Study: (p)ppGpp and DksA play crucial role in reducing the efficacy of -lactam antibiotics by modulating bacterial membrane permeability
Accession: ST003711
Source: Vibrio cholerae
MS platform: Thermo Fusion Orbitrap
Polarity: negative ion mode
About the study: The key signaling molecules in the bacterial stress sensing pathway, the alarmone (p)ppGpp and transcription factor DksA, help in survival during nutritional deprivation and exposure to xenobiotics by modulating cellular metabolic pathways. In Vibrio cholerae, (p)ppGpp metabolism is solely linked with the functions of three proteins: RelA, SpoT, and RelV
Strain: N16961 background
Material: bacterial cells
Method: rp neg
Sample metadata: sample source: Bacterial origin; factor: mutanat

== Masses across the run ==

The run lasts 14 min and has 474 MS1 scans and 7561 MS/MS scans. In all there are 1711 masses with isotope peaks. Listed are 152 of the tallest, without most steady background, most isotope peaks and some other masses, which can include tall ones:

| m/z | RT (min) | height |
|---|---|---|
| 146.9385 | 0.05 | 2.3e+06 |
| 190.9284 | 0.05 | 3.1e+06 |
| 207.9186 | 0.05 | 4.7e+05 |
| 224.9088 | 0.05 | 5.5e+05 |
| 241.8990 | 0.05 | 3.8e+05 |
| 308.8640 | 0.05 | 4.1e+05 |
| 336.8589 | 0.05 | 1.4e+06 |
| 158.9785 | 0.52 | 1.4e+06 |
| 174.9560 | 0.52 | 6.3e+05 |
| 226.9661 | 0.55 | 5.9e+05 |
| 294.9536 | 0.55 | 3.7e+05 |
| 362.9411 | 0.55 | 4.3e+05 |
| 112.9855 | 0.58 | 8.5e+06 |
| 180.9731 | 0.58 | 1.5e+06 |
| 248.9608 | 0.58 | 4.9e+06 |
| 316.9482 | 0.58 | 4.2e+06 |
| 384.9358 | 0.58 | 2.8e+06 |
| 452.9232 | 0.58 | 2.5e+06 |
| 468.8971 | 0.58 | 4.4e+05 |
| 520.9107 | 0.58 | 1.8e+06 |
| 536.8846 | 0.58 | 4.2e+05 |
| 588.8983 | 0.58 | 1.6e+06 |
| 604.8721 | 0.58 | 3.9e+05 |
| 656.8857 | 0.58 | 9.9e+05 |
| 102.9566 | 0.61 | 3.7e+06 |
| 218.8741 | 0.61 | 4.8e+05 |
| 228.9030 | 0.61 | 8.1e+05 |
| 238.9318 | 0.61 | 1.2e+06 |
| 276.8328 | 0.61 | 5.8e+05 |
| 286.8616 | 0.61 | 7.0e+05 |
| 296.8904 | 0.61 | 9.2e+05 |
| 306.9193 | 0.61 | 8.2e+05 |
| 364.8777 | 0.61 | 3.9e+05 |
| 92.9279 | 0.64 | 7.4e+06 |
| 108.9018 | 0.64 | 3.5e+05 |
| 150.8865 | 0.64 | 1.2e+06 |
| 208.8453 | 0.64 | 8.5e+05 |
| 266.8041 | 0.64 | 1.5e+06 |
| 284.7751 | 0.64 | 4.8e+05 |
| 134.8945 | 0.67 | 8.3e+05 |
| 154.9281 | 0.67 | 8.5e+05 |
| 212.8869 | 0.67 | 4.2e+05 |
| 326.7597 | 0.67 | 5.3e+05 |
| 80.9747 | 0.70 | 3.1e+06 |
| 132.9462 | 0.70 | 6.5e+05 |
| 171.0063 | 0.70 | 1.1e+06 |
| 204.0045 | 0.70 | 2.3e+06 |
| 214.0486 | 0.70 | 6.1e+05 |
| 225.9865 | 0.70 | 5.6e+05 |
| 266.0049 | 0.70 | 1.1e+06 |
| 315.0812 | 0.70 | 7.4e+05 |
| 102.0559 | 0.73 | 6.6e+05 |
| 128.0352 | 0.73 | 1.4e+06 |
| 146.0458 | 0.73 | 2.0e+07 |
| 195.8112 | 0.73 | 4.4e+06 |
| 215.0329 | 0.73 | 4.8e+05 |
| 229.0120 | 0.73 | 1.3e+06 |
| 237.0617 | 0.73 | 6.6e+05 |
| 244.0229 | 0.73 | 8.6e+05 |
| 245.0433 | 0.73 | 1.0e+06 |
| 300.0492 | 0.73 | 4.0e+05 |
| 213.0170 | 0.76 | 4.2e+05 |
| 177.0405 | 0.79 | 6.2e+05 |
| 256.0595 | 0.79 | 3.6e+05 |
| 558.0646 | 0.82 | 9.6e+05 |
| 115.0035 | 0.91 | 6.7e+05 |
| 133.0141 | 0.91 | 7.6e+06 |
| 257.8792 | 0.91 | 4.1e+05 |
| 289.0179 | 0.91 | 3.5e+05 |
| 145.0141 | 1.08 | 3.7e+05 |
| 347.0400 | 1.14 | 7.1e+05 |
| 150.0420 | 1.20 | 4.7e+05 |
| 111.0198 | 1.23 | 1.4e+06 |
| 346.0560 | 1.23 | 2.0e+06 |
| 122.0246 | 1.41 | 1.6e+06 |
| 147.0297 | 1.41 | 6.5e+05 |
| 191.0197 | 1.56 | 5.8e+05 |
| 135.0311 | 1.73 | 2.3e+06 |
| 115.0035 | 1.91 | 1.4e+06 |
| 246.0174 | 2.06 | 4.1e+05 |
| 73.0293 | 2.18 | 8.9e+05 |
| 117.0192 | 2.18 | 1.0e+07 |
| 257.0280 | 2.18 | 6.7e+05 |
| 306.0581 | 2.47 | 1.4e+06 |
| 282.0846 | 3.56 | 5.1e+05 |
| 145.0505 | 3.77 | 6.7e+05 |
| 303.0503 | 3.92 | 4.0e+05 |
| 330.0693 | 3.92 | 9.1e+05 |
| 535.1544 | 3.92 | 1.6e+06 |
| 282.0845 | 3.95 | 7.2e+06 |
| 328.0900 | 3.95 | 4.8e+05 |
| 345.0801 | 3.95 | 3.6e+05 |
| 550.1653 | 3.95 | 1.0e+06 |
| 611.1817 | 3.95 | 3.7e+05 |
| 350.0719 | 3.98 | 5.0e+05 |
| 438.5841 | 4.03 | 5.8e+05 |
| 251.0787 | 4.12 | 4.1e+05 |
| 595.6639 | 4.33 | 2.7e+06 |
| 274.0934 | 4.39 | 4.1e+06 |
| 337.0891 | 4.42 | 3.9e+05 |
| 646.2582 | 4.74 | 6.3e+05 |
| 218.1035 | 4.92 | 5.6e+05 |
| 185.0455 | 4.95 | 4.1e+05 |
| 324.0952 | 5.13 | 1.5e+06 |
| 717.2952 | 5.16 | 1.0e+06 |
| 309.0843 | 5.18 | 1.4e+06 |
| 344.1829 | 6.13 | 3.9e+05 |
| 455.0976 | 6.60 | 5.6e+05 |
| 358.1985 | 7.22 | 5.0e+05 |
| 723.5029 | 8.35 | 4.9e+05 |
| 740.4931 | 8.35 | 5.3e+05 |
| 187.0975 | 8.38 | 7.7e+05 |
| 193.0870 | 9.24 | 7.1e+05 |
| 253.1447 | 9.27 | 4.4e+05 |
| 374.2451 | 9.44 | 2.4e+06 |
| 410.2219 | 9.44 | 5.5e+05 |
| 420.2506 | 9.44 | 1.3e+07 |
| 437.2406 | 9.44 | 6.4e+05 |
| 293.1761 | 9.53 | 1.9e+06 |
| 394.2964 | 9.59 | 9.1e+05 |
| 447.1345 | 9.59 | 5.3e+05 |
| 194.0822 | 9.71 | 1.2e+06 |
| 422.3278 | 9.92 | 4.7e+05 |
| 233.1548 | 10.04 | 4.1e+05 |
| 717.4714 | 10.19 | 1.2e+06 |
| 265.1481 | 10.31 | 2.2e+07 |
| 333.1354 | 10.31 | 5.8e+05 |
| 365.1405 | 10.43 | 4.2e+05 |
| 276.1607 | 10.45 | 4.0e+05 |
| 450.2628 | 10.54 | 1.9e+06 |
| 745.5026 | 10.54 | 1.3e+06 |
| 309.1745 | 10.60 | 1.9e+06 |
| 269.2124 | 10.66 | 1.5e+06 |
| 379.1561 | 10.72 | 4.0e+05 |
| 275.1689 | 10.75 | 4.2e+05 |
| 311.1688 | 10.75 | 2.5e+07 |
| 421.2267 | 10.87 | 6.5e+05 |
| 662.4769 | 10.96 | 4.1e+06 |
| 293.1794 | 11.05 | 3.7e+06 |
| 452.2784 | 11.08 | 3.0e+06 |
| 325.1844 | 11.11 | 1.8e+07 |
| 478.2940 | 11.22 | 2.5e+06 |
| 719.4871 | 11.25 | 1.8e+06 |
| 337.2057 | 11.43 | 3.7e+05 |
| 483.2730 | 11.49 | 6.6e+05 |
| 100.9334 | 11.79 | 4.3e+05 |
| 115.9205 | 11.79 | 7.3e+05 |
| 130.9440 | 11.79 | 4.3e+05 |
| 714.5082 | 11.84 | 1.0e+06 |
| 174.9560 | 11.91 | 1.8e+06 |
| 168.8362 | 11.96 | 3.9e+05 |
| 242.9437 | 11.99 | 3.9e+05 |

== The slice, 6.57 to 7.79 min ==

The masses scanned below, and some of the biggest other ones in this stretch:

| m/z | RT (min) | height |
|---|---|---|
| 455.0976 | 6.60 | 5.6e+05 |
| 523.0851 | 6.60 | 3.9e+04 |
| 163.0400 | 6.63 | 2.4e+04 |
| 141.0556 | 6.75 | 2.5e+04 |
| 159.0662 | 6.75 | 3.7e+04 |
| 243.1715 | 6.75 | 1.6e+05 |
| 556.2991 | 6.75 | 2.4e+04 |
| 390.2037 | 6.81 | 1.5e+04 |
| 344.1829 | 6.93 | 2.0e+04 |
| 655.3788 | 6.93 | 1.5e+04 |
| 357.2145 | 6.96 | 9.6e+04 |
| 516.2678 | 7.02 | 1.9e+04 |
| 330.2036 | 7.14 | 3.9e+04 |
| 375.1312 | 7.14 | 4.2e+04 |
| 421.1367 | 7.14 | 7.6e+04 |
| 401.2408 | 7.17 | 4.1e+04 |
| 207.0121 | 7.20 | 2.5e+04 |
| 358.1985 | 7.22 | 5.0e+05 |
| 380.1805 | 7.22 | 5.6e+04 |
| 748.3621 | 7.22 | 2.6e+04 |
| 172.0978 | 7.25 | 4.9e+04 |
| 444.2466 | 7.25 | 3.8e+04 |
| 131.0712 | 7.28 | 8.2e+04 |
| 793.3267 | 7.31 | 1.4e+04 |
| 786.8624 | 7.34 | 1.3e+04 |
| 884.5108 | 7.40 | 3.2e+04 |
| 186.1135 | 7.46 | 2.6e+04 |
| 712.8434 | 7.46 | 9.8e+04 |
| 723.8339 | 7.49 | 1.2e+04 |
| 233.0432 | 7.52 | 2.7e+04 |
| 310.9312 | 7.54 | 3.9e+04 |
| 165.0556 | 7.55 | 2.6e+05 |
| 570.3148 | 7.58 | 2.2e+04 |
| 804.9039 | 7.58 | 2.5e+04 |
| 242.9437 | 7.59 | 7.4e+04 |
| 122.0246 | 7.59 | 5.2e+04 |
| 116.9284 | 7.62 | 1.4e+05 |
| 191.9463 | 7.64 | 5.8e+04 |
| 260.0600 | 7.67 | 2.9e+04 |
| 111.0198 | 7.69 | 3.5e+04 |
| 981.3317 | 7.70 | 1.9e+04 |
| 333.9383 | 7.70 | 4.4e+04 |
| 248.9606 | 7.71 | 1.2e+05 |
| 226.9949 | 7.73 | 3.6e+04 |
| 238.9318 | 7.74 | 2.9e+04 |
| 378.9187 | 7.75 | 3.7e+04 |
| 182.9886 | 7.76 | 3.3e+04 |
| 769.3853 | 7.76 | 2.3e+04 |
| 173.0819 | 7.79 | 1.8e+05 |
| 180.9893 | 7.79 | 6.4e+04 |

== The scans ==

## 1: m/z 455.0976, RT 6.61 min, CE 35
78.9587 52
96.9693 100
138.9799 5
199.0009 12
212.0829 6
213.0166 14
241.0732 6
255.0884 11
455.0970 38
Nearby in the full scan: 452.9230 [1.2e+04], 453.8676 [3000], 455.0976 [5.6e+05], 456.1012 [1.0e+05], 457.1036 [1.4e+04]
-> Putatively flavin mononucleotide (C17H21N4O9P, [M-H]-): O(CC(O)C(O)C(O)Cn1c2nc(=O)nc(O)c-2nc2cc(C)c(C)cc21)P(=O)(O)O A positional isomer or stereoisomer could give the same spectrum. Class: Nucleosides, nucleotides, and analogues > Flavin nucleotides.

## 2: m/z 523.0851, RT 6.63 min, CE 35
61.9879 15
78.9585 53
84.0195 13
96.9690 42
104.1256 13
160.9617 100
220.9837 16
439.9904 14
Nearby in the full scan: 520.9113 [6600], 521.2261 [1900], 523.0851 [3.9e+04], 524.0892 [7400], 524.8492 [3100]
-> Appears at about the same time as scan 1, and the two masses fit one molecule, C17H21N4O9P, as [M-H]- there and [M-H+HCOONa]- here. So this ion is probably C18H21N4NaO11P-.

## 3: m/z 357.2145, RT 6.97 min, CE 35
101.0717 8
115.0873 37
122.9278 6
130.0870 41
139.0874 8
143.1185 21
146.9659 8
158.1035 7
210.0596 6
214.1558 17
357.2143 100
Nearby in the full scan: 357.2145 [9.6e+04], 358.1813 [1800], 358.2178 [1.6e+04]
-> Likely formula C16H30N4O5 ([M-H]-, ion C16H29N4O5-). (p = 0.96) Likely class: Polypeptides.

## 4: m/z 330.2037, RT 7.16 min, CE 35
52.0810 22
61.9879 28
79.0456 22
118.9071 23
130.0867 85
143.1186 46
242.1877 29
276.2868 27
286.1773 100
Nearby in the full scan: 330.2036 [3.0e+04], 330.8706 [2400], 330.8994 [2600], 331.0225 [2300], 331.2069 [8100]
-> Ion formula C15H28N3O5-; adduct and structure open. (p = 0.94)

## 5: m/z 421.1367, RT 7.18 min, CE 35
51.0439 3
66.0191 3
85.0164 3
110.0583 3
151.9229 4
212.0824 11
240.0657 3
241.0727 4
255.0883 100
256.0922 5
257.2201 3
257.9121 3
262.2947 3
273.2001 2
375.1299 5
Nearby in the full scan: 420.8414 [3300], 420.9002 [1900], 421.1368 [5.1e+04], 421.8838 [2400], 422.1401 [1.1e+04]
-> C17H20N4O6, [M+HCOO]-: Riboflavin or an isomer (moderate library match). O=c1[nH]c(=O)nc2n(CC(O)C(O)C(O)CO)c3cc(C)c(C)cc3nc1-2. Compound class: Organoheterocyclic compounds / Pteridines and derivatives.

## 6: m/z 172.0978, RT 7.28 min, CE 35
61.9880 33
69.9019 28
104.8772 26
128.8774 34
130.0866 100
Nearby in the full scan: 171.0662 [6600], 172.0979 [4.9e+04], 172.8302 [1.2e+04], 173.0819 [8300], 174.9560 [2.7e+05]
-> Ion formula C8H14NO3-; adduct and structure open. (p = 1.00) Likely class: Carboxylic acids and derivatives.

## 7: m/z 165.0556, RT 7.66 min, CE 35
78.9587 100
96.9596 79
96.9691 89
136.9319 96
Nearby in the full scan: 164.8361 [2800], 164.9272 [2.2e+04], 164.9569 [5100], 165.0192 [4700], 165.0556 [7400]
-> Ion formula C9H9O3-; adduct and structure open. A better scan would help confirm this. Much of the strong signal is not assigned to this ion. The spectrum may be mixed.

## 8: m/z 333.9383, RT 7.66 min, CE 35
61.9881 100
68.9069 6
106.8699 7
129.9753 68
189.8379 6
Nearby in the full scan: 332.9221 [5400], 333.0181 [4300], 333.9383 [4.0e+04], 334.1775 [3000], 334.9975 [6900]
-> Likely inorganic or metal-containing ion. (p = 0.65)

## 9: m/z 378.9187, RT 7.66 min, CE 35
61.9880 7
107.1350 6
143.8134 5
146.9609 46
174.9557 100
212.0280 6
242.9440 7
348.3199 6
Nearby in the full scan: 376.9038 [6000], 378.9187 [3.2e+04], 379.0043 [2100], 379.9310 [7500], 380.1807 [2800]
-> Likely inorganic or metal-containing ion. (p = 0.80)

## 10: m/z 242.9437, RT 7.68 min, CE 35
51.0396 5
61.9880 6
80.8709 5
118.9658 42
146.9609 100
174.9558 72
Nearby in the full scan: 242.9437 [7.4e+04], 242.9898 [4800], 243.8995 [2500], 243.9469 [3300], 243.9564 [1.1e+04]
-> Likely inorganic or metal-containing ion. A better scan would help confirm this. (p = 0.78)

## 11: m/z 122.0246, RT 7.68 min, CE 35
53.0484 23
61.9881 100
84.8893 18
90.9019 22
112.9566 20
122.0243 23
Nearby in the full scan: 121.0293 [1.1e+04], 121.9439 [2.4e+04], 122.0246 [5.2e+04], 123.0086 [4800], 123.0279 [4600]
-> Best ion formula, uncertain: C6H4NO2-. A better scan would help confirm this. Much of the strong signal is not assigned to this ion.

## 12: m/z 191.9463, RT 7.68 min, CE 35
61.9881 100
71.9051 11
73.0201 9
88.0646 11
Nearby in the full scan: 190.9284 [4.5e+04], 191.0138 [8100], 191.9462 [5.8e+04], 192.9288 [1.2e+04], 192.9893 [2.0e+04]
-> Likely inorganic or metal-containing ion. A better scan would help confirm this. (p = 0.78)

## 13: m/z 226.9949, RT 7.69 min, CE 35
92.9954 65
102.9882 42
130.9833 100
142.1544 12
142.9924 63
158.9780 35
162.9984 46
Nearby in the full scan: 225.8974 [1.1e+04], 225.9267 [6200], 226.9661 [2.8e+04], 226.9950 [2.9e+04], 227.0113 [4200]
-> Ion formula C5H2F7O2-; adduct and structure open. Much of the strong signal is not assigned to this ion. The spectrum may be mixed.

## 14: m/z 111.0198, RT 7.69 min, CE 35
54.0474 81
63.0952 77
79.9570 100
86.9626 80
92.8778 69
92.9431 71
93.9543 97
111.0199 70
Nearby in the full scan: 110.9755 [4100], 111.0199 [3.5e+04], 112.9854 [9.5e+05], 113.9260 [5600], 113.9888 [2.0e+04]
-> Likely inorganic or metal-containing ion. (p = 0.65)

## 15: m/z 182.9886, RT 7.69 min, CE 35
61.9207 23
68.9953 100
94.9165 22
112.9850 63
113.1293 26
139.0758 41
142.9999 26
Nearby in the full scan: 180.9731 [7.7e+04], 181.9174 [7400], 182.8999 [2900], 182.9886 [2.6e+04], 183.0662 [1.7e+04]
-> Fragment formulas: 112.9850 C2F3O2-, 68.9953 CF3-. Tentatively 1,1,1,3,3,3-hexafluoropropane-2,2-diol, OC(O)(C(F)(F)F)C(F)(F)F (C3H2F6O2, [M-H]-). (p = 0.51).
Possible structures for C3H2F6O2 [M-H]- (probability):
0.51 1,1,1,3,3,3-hexafluoropropane-2,2-diol, OC(O)(C(F)(F)F)C(F)(F)F
0.10 1,1,2,3,3,3-hexafluoropropane-1,2-diol, OC(F)(F)C(O)(F)C(F)(F)F
0.39 none of these

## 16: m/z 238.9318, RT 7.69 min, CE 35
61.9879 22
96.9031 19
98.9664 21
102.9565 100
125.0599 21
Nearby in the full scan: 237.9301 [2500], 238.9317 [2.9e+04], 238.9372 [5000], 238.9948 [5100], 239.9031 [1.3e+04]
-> Likely inorganic or metal-containing ion. (p = 0.65)

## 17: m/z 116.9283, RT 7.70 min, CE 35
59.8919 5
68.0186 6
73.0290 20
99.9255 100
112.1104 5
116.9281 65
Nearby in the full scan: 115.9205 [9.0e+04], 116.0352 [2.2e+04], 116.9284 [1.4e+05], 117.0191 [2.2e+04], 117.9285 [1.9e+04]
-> Likely inorganic or metal-containing ion. A better scan would help confirm this. (p = 0.78)

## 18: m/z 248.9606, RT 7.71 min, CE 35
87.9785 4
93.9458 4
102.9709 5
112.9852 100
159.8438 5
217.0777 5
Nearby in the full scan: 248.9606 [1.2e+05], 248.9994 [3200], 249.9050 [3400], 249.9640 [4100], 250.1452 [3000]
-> Likely inorganic or metal-containing ion. (p = 0.65)

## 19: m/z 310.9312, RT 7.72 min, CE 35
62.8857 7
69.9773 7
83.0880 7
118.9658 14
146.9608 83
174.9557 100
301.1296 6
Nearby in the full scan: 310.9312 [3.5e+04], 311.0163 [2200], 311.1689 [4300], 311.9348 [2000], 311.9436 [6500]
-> Likely inorganic or metal-containing ion. (p = 0.80)

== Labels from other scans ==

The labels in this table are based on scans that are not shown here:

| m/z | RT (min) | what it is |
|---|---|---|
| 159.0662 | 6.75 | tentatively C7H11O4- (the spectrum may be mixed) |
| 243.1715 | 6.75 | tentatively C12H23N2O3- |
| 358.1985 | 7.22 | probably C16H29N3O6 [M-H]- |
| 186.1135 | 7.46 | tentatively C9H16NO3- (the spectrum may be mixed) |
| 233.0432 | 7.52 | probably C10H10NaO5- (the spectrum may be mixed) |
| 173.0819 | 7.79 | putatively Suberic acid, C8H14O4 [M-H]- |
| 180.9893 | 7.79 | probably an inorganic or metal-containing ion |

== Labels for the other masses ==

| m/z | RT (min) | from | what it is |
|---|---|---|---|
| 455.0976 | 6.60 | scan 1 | putatively flavin mononucleotide, C17H21N4O9P [M-H]- |
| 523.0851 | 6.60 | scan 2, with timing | probably [M-H+HCOONa]- of the molecule that gives 455.0976 (putatively flavin mononucleotide) |
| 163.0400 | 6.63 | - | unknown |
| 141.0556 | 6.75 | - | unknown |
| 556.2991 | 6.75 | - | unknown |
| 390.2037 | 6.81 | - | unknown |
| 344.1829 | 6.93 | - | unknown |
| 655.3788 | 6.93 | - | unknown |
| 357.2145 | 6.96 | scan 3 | probably C16H30N4O5 [M-H]- |
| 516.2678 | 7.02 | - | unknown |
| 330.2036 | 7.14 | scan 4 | C15H28N3O5- |
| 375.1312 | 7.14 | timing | probably [M-H]- of the molecule that gives 421.1367 (tentatively Riboflavin or an isomer) |
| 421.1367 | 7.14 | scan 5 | tentatively Riboflavin or an isomer, C17H20N4O6 [M+HCOO]- |
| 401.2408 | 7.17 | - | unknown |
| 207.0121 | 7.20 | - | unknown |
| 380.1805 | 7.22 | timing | probably [M+Na-2H]- of the molecule that gives 358.1985 (C16H29N3O6) |
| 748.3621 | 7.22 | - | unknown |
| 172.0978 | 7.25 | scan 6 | C8H14NO3- |
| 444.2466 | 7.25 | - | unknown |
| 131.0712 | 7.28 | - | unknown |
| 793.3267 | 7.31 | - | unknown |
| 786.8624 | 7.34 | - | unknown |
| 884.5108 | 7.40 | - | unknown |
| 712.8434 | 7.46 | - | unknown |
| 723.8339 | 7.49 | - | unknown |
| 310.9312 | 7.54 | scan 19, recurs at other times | probably an inorganic or metal-containing ion (perhaps background, or a peak's tail) |
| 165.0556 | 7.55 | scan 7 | probably C9H9O3- (the spectrum may be mixed) |
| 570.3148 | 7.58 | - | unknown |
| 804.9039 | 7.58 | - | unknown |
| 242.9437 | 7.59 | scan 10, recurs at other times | probably an inorganic or metal-containing ion (perhaps background, or a peak's tail) |
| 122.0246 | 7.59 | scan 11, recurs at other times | tentatively C6H4NO2- (the spectrum may be mixed) (perhaps background, or a peak's tail) |
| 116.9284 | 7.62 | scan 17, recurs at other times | probably an inorganic or metal-containing ion (perhaps background, or a peak's tail) |
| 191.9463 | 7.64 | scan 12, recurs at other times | probably an inorganic or metal-containing ion (perhaps background, or a peak's tail) |
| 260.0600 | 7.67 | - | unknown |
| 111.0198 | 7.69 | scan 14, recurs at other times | probably an inorganic or metal-containing ion (perhaps background, or a peak's tail) |
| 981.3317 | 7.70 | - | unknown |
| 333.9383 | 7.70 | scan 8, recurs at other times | probably an inorganic or metal-containing ion (perhaps background, or a peak's tail) |
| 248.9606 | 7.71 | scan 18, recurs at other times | probably an inorganic or metal-containing ion (perhaps background, or a peak's tail) |
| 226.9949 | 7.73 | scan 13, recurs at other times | probably C5H2F7O2- (the spectrum may be mixed) (perhaps background, or a peak's tail) |
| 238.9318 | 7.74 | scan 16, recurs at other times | probably an inorganic or metal-containing ion (perhaps background, or a peak's tail) |
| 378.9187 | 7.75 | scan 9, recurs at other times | probably an inorganic or metal-containing ion (perhaps background, or a peak's tail) |
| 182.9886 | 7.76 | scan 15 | tentatively 1,1,1,3,3,3-hexafluoropropane-2,2-diol, C3H2F6O2 [M-H]-, usually a lab contaminant |
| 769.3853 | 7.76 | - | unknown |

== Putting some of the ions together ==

- At 6.60 min, 2 masses probably come from one molecule, putatively flavin mononucleotide (C17H21N4O9P): 455.0976 [M-H]- and 523.0851 [M-H+HCOONa]-.
- At 7.14 min, 2 masses probably come from one molecule, tentatively Riboflavin or an isomer (C17H20N4O6): 421.1367 [M+HCOO]- and 375.1312 [M-H]-.
- At 7.22 min, 2 masses probably come from one molecule, C16H29N3O6: 358.1985 [M-H]- and 380.1805 [M+Na-2H]-.